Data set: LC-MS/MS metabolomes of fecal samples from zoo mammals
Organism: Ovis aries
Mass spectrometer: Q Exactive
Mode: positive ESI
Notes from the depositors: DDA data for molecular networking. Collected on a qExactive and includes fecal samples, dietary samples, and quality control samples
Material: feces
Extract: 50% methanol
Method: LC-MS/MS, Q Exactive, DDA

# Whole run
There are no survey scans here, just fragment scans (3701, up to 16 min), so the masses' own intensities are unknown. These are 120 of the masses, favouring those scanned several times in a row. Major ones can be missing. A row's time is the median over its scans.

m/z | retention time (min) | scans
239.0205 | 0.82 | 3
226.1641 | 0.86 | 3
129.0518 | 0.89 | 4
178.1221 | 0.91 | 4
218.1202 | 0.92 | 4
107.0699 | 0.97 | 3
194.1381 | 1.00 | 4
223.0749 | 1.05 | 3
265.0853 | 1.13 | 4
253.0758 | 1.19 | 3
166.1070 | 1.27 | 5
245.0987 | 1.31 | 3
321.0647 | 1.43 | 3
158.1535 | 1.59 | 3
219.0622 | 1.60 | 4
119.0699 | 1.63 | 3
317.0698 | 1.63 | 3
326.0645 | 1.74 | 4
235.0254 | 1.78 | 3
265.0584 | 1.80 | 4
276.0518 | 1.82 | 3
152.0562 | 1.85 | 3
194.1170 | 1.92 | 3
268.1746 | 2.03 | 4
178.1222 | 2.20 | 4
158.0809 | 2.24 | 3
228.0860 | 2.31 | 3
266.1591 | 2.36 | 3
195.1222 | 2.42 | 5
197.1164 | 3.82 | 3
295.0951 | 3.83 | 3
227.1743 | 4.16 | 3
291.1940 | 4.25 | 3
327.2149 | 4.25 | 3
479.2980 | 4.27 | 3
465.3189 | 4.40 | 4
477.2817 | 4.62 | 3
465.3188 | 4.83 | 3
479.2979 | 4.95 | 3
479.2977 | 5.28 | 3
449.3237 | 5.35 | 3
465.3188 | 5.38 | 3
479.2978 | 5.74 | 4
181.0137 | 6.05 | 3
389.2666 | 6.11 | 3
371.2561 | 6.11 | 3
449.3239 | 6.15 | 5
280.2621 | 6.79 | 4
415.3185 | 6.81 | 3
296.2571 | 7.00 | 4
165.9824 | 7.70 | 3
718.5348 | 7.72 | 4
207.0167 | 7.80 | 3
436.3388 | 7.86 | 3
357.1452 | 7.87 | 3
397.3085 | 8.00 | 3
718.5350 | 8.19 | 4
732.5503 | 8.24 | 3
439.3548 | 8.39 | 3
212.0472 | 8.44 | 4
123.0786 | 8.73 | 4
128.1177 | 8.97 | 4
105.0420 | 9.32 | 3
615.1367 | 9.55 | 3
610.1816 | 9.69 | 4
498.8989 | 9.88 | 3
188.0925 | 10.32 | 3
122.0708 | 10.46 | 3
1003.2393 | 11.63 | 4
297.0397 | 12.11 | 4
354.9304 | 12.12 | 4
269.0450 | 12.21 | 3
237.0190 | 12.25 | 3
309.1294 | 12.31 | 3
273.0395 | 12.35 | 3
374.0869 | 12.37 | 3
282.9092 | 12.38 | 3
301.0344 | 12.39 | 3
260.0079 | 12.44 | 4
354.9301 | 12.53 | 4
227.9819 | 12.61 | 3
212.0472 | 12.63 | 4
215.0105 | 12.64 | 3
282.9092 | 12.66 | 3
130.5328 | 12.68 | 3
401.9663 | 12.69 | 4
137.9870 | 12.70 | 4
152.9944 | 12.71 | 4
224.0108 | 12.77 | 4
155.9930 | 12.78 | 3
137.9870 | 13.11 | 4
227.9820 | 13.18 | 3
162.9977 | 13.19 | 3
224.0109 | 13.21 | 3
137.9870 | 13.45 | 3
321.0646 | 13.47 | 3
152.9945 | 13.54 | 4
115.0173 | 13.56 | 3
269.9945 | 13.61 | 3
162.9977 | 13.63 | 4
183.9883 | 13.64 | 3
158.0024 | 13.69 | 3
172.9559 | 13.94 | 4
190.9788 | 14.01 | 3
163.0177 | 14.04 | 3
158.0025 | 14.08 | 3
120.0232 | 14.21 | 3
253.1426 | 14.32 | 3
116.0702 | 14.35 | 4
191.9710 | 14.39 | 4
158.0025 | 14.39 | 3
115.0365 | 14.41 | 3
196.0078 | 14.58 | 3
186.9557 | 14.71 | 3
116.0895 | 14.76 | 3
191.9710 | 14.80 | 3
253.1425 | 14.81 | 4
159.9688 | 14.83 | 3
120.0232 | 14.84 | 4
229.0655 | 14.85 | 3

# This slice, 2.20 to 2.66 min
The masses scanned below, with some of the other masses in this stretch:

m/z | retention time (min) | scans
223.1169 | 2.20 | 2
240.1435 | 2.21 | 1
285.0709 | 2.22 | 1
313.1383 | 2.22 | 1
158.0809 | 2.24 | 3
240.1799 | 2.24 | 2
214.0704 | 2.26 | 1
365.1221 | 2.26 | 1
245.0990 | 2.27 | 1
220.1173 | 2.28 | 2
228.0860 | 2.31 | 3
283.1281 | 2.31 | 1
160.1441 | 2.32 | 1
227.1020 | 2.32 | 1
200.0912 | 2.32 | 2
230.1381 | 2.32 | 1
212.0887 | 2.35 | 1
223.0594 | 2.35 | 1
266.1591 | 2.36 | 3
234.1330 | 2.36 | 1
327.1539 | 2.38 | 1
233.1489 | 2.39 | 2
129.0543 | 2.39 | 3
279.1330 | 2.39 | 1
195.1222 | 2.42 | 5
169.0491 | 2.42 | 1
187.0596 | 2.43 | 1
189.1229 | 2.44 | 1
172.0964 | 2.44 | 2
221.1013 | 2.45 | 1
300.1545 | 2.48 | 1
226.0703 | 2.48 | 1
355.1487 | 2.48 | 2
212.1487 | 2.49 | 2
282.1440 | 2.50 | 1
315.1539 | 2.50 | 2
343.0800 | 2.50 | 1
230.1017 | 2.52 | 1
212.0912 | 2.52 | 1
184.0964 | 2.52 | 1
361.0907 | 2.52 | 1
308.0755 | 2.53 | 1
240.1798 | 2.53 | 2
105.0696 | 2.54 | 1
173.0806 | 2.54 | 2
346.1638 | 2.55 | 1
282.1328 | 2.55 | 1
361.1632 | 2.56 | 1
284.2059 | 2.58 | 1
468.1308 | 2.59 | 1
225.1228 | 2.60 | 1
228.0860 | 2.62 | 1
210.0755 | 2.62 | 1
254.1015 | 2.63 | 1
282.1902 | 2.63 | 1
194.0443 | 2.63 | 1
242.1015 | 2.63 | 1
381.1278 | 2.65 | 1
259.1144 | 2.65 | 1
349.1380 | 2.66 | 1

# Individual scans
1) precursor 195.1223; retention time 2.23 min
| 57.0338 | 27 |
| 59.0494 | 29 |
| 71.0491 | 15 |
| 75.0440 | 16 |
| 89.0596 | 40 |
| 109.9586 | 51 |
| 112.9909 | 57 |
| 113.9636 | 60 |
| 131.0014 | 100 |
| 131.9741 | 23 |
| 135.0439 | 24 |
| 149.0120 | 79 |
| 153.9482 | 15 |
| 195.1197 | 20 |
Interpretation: Best ion formula, uncertain: C8H19O5+. Much of the strong signal is not assigned to this ion.

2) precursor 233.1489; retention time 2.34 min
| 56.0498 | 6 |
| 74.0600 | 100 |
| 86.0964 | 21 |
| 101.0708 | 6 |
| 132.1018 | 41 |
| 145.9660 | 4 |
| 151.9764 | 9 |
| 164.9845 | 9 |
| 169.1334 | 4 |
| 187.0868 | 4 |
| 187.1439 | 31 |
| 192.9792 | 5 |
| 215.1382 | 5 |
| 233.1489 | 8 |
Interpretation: Ion C10H21N2O4+, likely [M+H]+ of C10H20N2O4; structure open.
Peaks: 56.0498 C3H6N+ (loss of C7H15NO4) | 74.0600 C3H8NO+ (loss of C7H13NO3) | 86.0964 C5H12N+ (loss of C5H9NO4) | 101.0708 C4H9N2O+ (loss of C6H12O3) | 132.1018 C6H14NO2+ (loss of C4H7NO2) | 187.1439 C9H19N2O2+ (loss of CH2O2) | 215.1382 C10H19N2O3+ (loss of H2O) | 233.1489 precursor

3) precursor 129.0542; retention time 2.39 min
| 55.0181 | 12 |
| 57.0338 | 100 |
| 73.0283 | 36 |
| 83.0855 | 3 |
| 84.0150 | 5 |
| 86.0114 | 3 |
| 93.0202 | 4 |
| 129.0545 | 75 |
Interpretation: Ion formula C6H9O3+; adduct and structure open.
Peaks: 55.0181 C3H3O+ (loss of C3H6O2) | 57.0338 C3H5O+ (loss of C3H4O2) | 73.0283 C3H5O2+ (loss of C3H4O) | 129.0545 precursor

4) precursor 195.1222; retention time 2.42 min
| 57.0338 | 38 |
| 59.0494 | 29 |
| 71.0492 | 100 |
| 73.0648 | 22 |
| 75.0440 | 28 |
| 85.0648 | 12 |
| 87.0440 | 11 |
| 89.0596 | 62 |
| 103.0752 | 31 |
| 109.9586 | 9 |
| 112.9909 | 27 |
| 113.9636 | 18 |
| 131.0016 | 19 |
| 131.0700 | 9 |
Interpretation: Ion C8H19O5+, likely [M+H]+ of C8H18O5; structure open.
Possible structures for C8H18O5 [M+H]+ (probability): 0.14 3-(2,3-dimethoxypropoxy)propane-1,2-diol, COCC(COCC(O)CO)OC | 0.05 3-(3-hydroxy-2-methoxypropoxy)-2-methoxypropan-1-ol, COC(CO)COCC(CO)OC | 0.04 1-(2-hydroxy-3-methoxypropoxy)-3-methoxypropan-2-ol, COCC(O)COCC(O)COC | 0.03 2-(1-hydroxy-3-methoxypropan-2-yl)oxy-3-methoxypropan-1-ol, COCC(CO)OC(CO)COC | 0.03 3-(1,3-dimethoxypropan-2-yloxy)propane-1,2-diol, COCC(COC)OCC(O)CO | 0.71 not listed
Peaks: 57.0338 C3H5O+ | 59.0494 C3H7O+ (loss of C5H12O4) | 71.0492 C4H7O+ | 73.0648 C4H9O+ (loss of C4H10O4) | 75.0440 C3H7O2+ (loss of C5H12O3) | 85.0648 C5H9O+ | 87.0440 C4H7O2+ | 89.0596 C4H9O2+ (loss of C4H10O3) | 103.0752 C5H11O2+ (loss of C3H8O3) | 131.0700 C6H11O3+

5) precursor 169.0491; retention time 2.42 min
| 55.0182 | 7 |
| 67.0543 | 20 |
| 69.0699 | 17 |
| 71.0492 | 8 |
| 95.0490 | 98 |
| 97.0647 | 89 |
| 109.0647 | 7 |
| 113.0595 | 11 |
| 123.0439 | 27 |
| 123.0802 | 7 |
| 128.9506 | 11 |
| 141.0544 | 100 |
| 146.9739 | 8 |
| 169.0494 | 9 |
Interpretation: Ion formula C8H9O4+; adduct and structure open.
Peaks: 55.0182 C3H3O+ (loss of C5H6O3) | 67.0543 C5H7+ (loss of C3H2O4) | 69.0699 C5H9+ (loss of C3O4) | 71.0492 C4H7O+ (loss of C4H2O3) | 95.0490 C6H7O+ (loss of C2H2O3) | 97.0647 C6H9O+ (loss of C2O3) | 113.0595 C6H9O2+ (loss of C2O2) | 123.0439 C7H7O2+ (loss of CH2O2) | 141.0544 C7H9O3+ (loss of CO) | 169.0494 precursor

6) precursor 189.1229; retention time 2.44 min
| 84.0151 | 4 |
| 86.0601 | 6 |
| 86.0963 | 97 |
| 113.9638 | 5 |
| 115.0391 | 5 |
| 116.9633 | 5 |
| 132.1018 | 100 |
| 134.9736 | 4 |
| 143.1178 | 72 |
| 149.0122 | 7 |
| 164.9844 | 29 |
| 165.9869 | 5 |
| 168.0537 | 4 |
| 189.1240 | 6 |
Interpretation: Ion C8H17N2O3+, likely [M+H]+ of C8H16N2O3; structure open. Class: Carboxylic acids and derivatives.
Possible structures for C8H16N2O3 [M+H]+ (probability): 0.15 Gly-Ile, CCC(C)C(NC(=O)CN)C(=O)O | 0.12 Gly-Leu, CC(C)CC(NC(=O)CN)C(=O)O | 0.73 not listed
Peaks: 86.0601 C4H8NO+ (loss of C4H9NO2) | 86.0963 C5H12N+ (loss of C3H5NO3) | 115.0391 C5H7O3+ (loss of C3H10N2) | 132.1018 C6H14NO2+ (loss of C2H3NO) | 143.1178 C7H15N2O+ (loss of CH2O2) | 189.1240 precursor

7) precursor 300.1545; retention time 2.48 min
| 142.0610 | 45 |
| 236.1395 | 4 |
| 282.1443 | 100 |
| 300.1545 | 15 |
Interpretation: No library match. Ranked ion formulas (unconfirmed): C13H22N3O5+, score 0.87. Top candidate: [M+H]+ of C13H21N3O5. Under C13H22N3O5+: assigned ions: 282.1443 C13H20N3O4+, 142.0610 C5H8N3O2+. Mass differences fit H2O to 282.1443.

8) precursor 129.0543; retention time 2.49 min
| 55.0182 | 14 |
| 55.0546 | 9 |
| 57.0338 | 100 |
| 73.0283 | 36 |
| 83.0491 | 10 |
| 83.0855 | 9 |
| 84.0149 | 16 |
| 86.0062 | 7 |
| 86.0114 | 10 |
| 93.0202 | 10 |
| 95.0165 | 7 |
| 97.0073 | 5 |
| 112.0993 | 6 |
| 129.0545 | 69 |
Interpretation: Ion formula C6H9O3+; adduct and structure open.
Peaks: 55.0182 C3H3O+ (loss of C3H6O2) | 55.0546 C4H7+ (loss of C2H2O3) | 57.0338 C3H5O+ (loss of C3H4O2) | 73.0283 C3H5O2+ (loss of C3H4O) | 83.0491 C5H7O+ (loss of CH2O2) | 129.0545 precursor

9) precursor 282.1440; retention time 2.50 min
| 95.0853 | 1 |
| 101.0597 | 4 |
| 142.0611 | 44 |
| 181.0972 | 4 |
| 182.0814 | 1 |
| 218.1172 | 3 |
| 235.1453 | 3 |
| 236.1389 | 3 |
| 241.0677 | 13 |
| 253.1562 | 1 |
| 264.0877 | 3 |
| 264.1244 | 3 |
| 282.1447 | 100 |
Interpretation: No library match. Formula: undetermined. Fragments with one fitting formula: 142.0611 C5H8N3O2+, 101.0597 C5H9O2+.

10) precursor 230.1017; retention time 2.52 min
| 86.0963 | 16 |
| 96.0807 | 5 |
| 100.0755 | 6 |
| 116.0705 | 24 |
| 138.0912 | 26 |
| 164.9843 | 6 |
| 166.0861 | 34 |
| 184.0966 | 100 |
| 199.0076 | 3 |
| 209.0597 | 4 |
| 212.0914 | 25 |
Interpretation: Ion C10H16NO5+, likely [M+H]+ of C10H15NO5; structure open. Class: Carboxylic acids and derivatives.
Peaks: 86.0963 C5H12N+ (loss of C5H4O5) | 96.0807 C6H10N+ (loss of C4H6O5) | 100.0755 C5H10NO+ (loss of C5H6O4) | 116.0705 C5H10NO2+ (loss of C5H6O3) | 138.0912 C8H12NO+ (loss of C2H4O4) | 166.0861 C9H12NO2+ (loss of CH2O2 + H2O) | 184.0966 C9H14NO3+ (loss of CH2O2) | 212.0914 C10H14NO4+ (loss of H2O)

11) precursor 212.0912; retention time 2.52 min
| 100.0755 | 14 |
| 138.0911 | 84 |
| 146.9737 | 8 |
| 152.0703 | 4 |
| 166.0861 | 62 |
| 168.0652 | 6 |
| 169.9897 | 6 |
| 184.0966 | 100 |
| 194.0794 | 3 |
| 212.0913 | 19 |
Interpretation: Elutes with scan 10, and together they fit one molecule, C10H15NO5, as [M+H]+ there and [M+H-H2O]+ here. The ion is then C10H14NO4+.
Peaks: 100.0755 C5H10NO+ (loss of C5H4O3) | 138.0911 C8H12NO+ (loss of C2H2O3) | 152.0703 C8H10NO2+ (loss of C2H4O2) | 166.0861 C9H12NO2+ (loss of CH2O2) | 168.0652 C8H10NO3+ (loss of C2H4O) | 184.0966 C9H14NO3+ (loss of CO) | 212.0913 precursor

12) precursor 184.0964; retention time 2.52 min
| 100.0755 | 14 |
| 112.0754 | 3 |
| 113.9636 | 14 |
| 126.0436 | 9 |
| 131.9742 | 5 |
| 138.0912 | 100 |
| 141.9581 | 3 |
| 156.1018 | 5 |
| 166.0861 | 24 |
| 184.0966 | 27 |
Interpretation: Ion formula C9H14NO3+; adduct and structure open.
Peaks: 100.0755 C5H10NO+ (loss of C4H4O2) | 138.0912 C8H12NO+ (loss of CH2O2) | 156.1018 C8H14NO2+ (loss of CO) | 166.0861 C9H12NO2+ (loss of H2O) | 184.0966 precursor

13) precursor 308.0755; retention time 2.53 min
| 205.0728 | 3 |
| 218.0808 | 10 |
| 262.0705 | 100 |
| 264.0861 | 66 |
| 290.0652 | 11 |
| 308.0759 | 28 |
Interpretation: Ion C14H14NO7+, likely [M+H]+ of C14H13NO7; structure open.
Possible structures for C14H13NO7 [M+H]+ (probability): 0.10 CCC1(O)C(=O)OCc2c1cc1n(c2=O)CC(C(=O)O)=C1O | 0.90 not listed
Peaks: 218.0808 C12H12NO3+ (loss of C2H2O4) | 262.0705 C13H12NO5+ (loss of CH2O2) | 264.0861 C13H14NO5+ (loss of CO2) | 290.0652 C14H12NO6+ (loss of H2O) | 308.0759 precursor

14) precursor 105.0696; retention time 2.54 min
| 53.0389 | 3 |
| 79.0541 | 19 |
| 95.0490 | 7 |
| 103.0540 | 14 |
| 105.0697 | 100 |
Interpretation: Ion formula C8H9+; adduct and structure open.
Peaks: 53.0389 C4H5+ (loss of C4H4) | 79.0541 C6H7+ (loss of C2H2) | 105.0697 precursor

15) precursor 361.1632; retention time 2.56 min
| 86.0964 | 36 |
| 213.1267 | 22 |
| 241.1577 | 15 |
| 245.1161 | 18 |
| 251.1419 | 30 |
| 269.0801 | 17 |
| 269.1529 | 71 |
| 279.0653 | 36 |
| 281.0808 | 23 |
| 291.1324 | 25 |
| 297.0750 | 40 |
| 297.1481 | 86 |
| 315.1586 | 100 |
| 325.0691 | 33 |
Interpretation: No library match. Formula: undetermined. Mass differences fit CH2O2 to 315.1586, CH2O2 + H2O to 297.1481. Fragments with one fitting formula: 86.0964 C5H12N+. Commonly read as 86.0964 (leucine or isoleucine immonium), though other structures fit.

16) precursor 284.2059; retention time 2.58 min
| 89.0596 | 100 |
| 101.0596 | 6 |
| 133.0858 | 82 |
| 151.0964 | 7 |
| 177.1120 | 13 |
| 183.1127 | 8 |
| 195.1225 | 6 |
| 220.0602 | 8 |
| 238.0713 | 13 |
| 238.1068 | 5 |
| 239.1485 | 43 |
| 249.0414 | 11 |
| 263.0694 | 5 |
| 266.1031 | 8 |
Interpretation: Tentatively 3,6,9,12,15-Pentaoxaheptadecan-1-ol, CCOCCOCCOCCOCCOCCO (C12H26O6, [M+NH4]+).
Possible structures for C12H26O6 [M+NH4]+ (probability): 0.51 3,6,9,12,15-Pentaoxaheptadecan-1-ol, CCOCCOCCOCCOCCOCCO | 0.49 not listed
Peaks: 89.0596 C4H9O2+ | 101.0596 C5H9O2+ | 133.0858 C6H13O3+ | 151.0964 C6H15O4+ (loss of C6H15NO2) | 195.1225 C8H19O5+ (loss of C4H11NO) | 239.1485 C10H23O6+ (loss of C2H7N)

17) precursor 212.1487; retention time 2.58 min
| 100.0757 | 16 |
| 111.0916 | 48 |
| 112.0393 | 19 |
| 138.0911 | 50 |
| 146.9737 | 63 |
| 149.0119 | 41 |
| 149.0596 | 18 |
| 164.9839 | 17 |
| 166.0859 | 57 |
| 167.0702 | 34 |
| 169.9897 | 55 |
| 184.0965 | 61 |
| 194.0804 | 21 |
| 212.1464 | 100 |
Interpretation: Elutes with scan 4, and together they fit one molecule, C8H18O5, as [M+H]+ there and [M+NH4]+ here. Going by this scan only: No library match. Formula: undetermined. Fragments with one fitting formula: 111.0916 C6H11N2+.

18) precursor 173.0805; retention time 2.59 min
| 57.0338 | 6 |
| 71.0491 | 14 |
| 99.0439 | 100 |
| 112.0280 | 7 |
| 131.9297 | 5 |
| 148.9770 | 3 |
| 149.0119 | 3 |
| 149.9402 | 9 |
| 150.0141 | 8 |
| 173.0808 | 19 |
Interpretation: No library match. Ranked ion formulas (unconfirmed): C8H13O4+, score 0.24. Fragments with one fitting formula: 99.0439 C5H7O2+, 71.0491 C4H7O+, 57.0338 C3H5O+.

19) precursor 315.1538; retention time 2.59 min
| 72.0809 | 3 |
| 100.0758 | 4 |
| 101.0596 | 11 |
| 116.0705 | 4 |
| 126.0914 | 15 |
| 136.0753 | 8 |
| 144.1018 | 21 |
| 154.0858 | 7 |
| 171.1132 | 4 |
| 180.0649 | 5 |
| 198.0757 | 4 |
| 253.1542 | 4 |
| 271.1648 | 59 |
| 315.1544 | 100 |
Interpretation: Best ion formula, uncertain: C14H23N2O6+.
Peaks: 72.0809 C4H10N+ | 100.0758 C5H10NO+ | 101.0596 C5H9O2+ | 116.0705 C5H10NO2+ (loss of C9H13NO4) | 126.0914 C7H12NO+ (loss of C7H11NO5) | 136.0753 C8H10NO+ (loss of C6H13NO5) | 144.1018 C7H14NO2+ (loss of C7H9NO4) | 154.0858 C8H12NO2+ (loss of C6H11NO4) | 171.1132 C8H15N2O2+ (loss of C6H8O4) | 180.0649 C9H10NO3+ (loss of C5H13NO3) | 198.0757 C9H12NO4+ (loss of C5H11NO2) | 253.1542 C13H21N2O3+ (loss of CH2O3) | 271.1648 C13H23N2O4+ (loss of CO2) | 315.1544 precursor

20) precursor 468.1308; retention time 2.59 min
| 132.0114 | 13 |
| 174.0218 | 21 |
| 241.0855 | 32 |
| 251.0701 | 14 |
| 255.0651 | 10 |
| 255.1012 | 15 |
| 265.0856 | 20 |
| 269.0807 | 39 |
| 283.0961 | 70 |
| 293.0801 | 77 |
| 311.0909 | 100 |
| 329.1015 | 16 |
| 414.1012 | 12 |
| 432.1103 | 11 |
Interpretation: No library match. Ranked ion formulas (unconfirmed): C21H26NO9S+, score 0.55. Top candidate: [M+H]+ of C21H25NO9S. Under C21H26NO9S+: peaks explained: 432.1103 C21H22NO7S+, 414.1012 C21H20NO6S+, 329.1015 C18H17O6+, 311.0909 C18H15O5+, 293.0801 C18H13O4+, 283.0961 C17H15O4+, 269.0807 C16H13O4+, 265.0856 C17H13O3+, 255.1012 C16H15O3+, 255.0651 C15H11O4+, 251.0701 C16H11O3+, 241.0855 C15H13O3+, 174.0218 C6H8NO3S+, 132.0114 C4H6NO2S+. Mass differences fit 2 H2O to 432.1103, 3 H2O to 414.1012.

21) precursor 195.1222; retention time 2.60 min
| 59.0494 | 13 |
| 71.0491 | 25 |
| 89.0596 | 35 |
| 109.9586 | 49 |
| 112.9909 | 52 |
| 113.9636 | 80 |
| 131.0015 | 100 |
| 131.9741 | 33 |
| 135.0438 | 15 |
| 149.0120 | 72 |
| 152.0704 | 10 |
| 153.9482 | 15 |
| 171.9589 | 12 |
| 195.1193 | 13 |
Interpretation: Best ion formula, uncertain: C8H19O5+. Much of the strong signal is not assigned to this ion.

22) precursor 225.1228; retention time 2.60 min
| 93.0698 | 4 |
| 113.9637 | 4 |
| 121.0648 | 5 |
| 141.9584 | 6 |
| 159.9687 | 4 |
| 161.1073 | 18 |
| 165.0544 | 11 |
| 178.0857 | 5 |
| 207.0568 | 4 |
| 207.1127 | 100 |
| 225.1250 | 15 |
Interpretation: Best ion formula, uncertain: C11H17N2O3+. A better scan would help confirm this.
Peaks: 93.0698 C7H9+ (loss of C4H8N2O3) | 121.0648 C8H9O+ (loss of C3H8N2O2) | 161.1073 C10H13N2+ (loss of CH2O2 + H2O) | 165.0544 C9H9O3+ (loss of C2H8N2) | 178.0857 C10H12NO2+ (loss of CH5NO) | 207.1127 C11H15N2O2+ (loss of H2O) | 225.1250 precursor

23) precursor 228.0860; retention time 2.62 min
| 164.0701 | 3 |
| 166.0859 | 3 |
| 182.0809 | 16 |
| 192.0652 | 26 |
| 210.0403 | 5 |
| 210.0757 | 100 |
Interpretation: Ion C10H14NO5+, likely [M+H]+ of C10H13NO5; structure open.
Peaks: 182.0809 C9H12NO3+ (loss of CH2O2) | 192.0652 C10H10NO3+ (loss of 2 H2O) | 210.0757 C10H12NO4+ (loss of H2O)

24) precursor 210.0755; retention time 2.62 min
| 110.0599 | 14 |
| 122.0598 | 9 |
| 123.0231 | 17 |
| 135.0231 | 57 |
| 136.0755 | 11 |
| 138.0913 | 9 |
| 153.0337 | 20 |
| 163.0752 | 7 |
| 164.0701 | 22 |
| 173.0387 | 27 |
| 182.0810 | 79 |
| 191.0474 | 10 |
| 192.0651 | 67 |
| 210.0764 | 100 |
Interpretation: Reads as calcium adduct ion (CaC5H15N4ONa+).

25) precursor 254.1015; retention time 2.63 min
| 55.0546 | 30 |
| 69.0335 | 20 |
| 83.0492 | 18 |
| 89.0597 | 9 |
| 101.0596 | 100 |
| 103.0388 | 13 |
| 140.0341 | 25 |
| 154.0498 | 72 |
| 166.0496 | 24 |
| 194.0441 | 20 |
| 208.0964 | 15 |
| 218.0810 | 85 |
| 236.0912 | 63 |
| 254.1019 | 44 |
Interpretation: Ion C12H16NO5+, likely [M+H]+ of C12H15NO5; structure open.
Peaks: 55.0546 C4H7+ (loss of C8H9NO5) | 69.0335 C4H5O+ (loss of C8H11NO4) | 83.0492 C5H7O+ (loss of C7H9NO4) | 89.0597 C4H9O2+ (loss of C8H7NO3) | 101.0596 C5H9O2+ (loss of C7H7NO3) | 103.0388 C4H7O3+ (loss of C8H9NO2) | 140.0341 C6H6NO3+ (loss of C6H10O2) | 154.0498 C7H8NO3+ (loss of C5H8O2) | 166.0496 C8H8NO3+ (loss of C4H8O2) | 194.0441 C9H8NO4+ (loss of C3H8O) | 208.0964 C11H14NO3+ (loss of CH2O2) | 218.0810 C12H12NO3+ (loss of 2 H2O) | 236.0912 C12H14NO4+ (loss of H2O) | 254.1019 precursor

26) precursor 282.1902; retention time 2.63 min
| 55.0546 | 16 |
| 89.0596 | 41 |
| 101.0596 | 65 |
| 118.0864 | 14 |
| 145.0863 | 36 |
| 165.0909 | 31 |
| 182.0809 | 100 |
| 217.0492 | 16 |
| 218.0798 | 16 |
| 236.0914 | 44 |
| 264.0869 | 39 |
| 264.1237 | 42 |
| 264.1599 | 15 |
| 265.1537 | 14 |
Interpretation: Best ion formula, uncertain: C12H28NO6+. A better scan would help confirm this.

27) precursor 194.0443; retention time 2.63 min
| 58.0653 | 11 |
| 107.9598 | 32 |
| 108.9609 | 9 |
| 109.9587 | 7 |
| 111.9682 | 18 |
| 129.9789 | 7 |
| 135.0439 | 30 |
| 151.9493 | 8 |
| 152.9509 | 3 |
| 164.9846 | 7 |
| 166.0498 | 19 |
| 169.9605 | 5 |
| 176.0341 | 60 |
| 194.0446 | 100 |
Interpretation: Best ion formula, uncertain: C9H8NO4+. Another ion of the same compound would help confirm this.
Peaks: 135.0439 C8H7O2+ (loss of CHNO2) | 166.0498 C8H8NO3+ (loss of CO) | 176.0341 C9H6NO3+ (loss of H2O) | 194.0446 precursor

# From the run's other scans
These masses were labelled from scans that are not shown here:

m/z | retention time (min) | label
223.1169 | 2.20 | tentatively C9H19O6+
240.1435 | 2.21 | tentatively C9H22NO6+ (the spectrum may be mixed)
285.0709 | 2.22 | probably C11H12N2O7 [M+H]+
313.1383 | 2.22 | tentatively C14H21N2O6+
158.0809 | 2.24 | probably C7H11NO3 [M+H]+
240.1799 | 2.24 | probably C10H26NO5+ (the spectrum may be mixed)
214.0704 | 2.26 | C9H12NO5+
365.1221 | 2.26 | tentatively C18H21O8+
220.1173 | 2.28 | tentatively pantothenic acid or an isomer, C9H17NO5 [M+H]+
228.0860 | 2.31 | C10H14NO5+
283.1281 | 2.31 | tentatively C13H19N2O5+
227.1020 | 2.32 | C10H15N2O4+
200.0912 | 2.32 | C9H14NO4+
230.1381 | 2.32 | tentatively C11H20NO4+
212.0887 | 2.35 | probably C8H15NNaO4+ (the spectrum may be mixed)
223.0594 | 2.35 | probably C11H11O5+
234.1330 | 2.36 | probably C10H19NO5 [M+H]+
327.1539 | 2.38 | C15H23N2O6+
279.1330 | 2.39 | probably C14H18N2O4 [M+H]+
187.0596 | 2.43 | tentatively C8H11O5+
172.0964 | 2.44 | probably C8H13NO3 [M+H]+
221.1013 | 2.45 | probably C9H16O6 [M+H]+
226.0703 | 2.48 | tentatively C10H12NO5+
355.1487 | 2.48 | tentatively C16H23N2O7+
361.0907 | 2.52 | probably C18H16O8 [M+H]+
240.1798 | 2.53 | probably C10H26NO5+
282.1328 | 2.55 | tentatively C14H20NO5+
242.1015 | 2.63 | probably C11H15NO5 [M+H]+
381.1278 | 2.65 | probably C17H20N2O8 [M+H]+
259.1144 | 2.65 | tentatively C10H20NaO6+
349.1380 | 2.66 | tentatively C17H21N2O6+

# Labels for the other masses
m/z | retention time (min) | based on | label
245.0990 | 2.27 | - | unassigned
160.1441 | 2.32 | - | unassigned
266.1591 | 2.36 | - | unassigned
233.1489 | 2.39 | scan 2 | probably C10H20N2O4 [M+H]+
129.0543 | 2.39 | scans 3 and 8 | C6H9O3+
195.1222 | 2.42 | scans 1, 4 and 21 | probably C8H18O5 [M+H]+
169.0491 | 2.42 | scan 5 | C8H9O4+
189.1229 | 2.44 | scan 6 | probably C8H16N2O3 [M+H]+
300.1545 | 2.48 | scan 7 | unassigned
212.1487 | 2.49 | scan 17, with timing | probably [M+NH4]+ of the molecule that gives 195.1222 (C8H18O5)
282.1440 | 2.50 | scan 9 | unassigned
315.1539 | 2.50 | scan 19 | tentatively C14H23N2O6+
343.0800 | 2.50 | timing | probably [M+H-H2O]+ of the molecule that gives 361.0907 (C18H16O8)
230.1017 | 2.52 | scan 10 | probably C10H15NO5 [M+H]+
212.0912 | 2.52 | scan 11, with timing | probably [M+H-H2O]+ of the molecule that gives 230.1017 (C10H15NO5)
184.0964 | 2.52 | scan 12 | C9H14NO3+
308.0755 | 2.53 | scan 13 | probably C14H13NO7 [M+H]+
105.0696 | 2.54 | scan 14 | C8H9+
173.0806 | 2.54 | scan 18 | unassigned
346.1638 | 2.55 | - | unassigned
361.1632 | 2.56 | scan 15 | unassigned
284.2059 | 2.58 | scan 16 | tentatively 3,6,9,12,15-Pentaoxaheptadecan-1-ol, C12H26O6 [M+NH4]+, usually a lab contaminant
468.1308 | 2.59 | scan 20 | unassigned
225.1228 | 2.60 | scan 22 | tentatively C11H17N2O3+
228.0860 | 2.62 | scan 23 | probably C10H13NO5 [M+H]+
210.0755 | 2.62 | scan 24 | probably a calcium adduct ion
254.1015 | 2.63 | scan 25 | probably C12H15NO5 [M+H]+
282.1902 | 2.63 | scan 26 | tentatively C12H28NO6+
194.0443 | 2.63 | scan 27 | tentatively C9H8NO4+

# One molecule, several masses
- At 2.42 min, 2 masses probably come from one molecule, C8H18O5: 195.1222 [M+H]+ and 212.1487 [M+NH4]+.
- At 2.52 min, 2 masses probably come from one molecule, C10H15NO5: 230.1017 [M+H]+ and 212.0912 [M+H-H2O]+.
- At 2.52 min, 2 masses probably come from one molecule, C18H16O8: 361.0907 [M+H]+ and 343.0800 [M+H-H2O]+.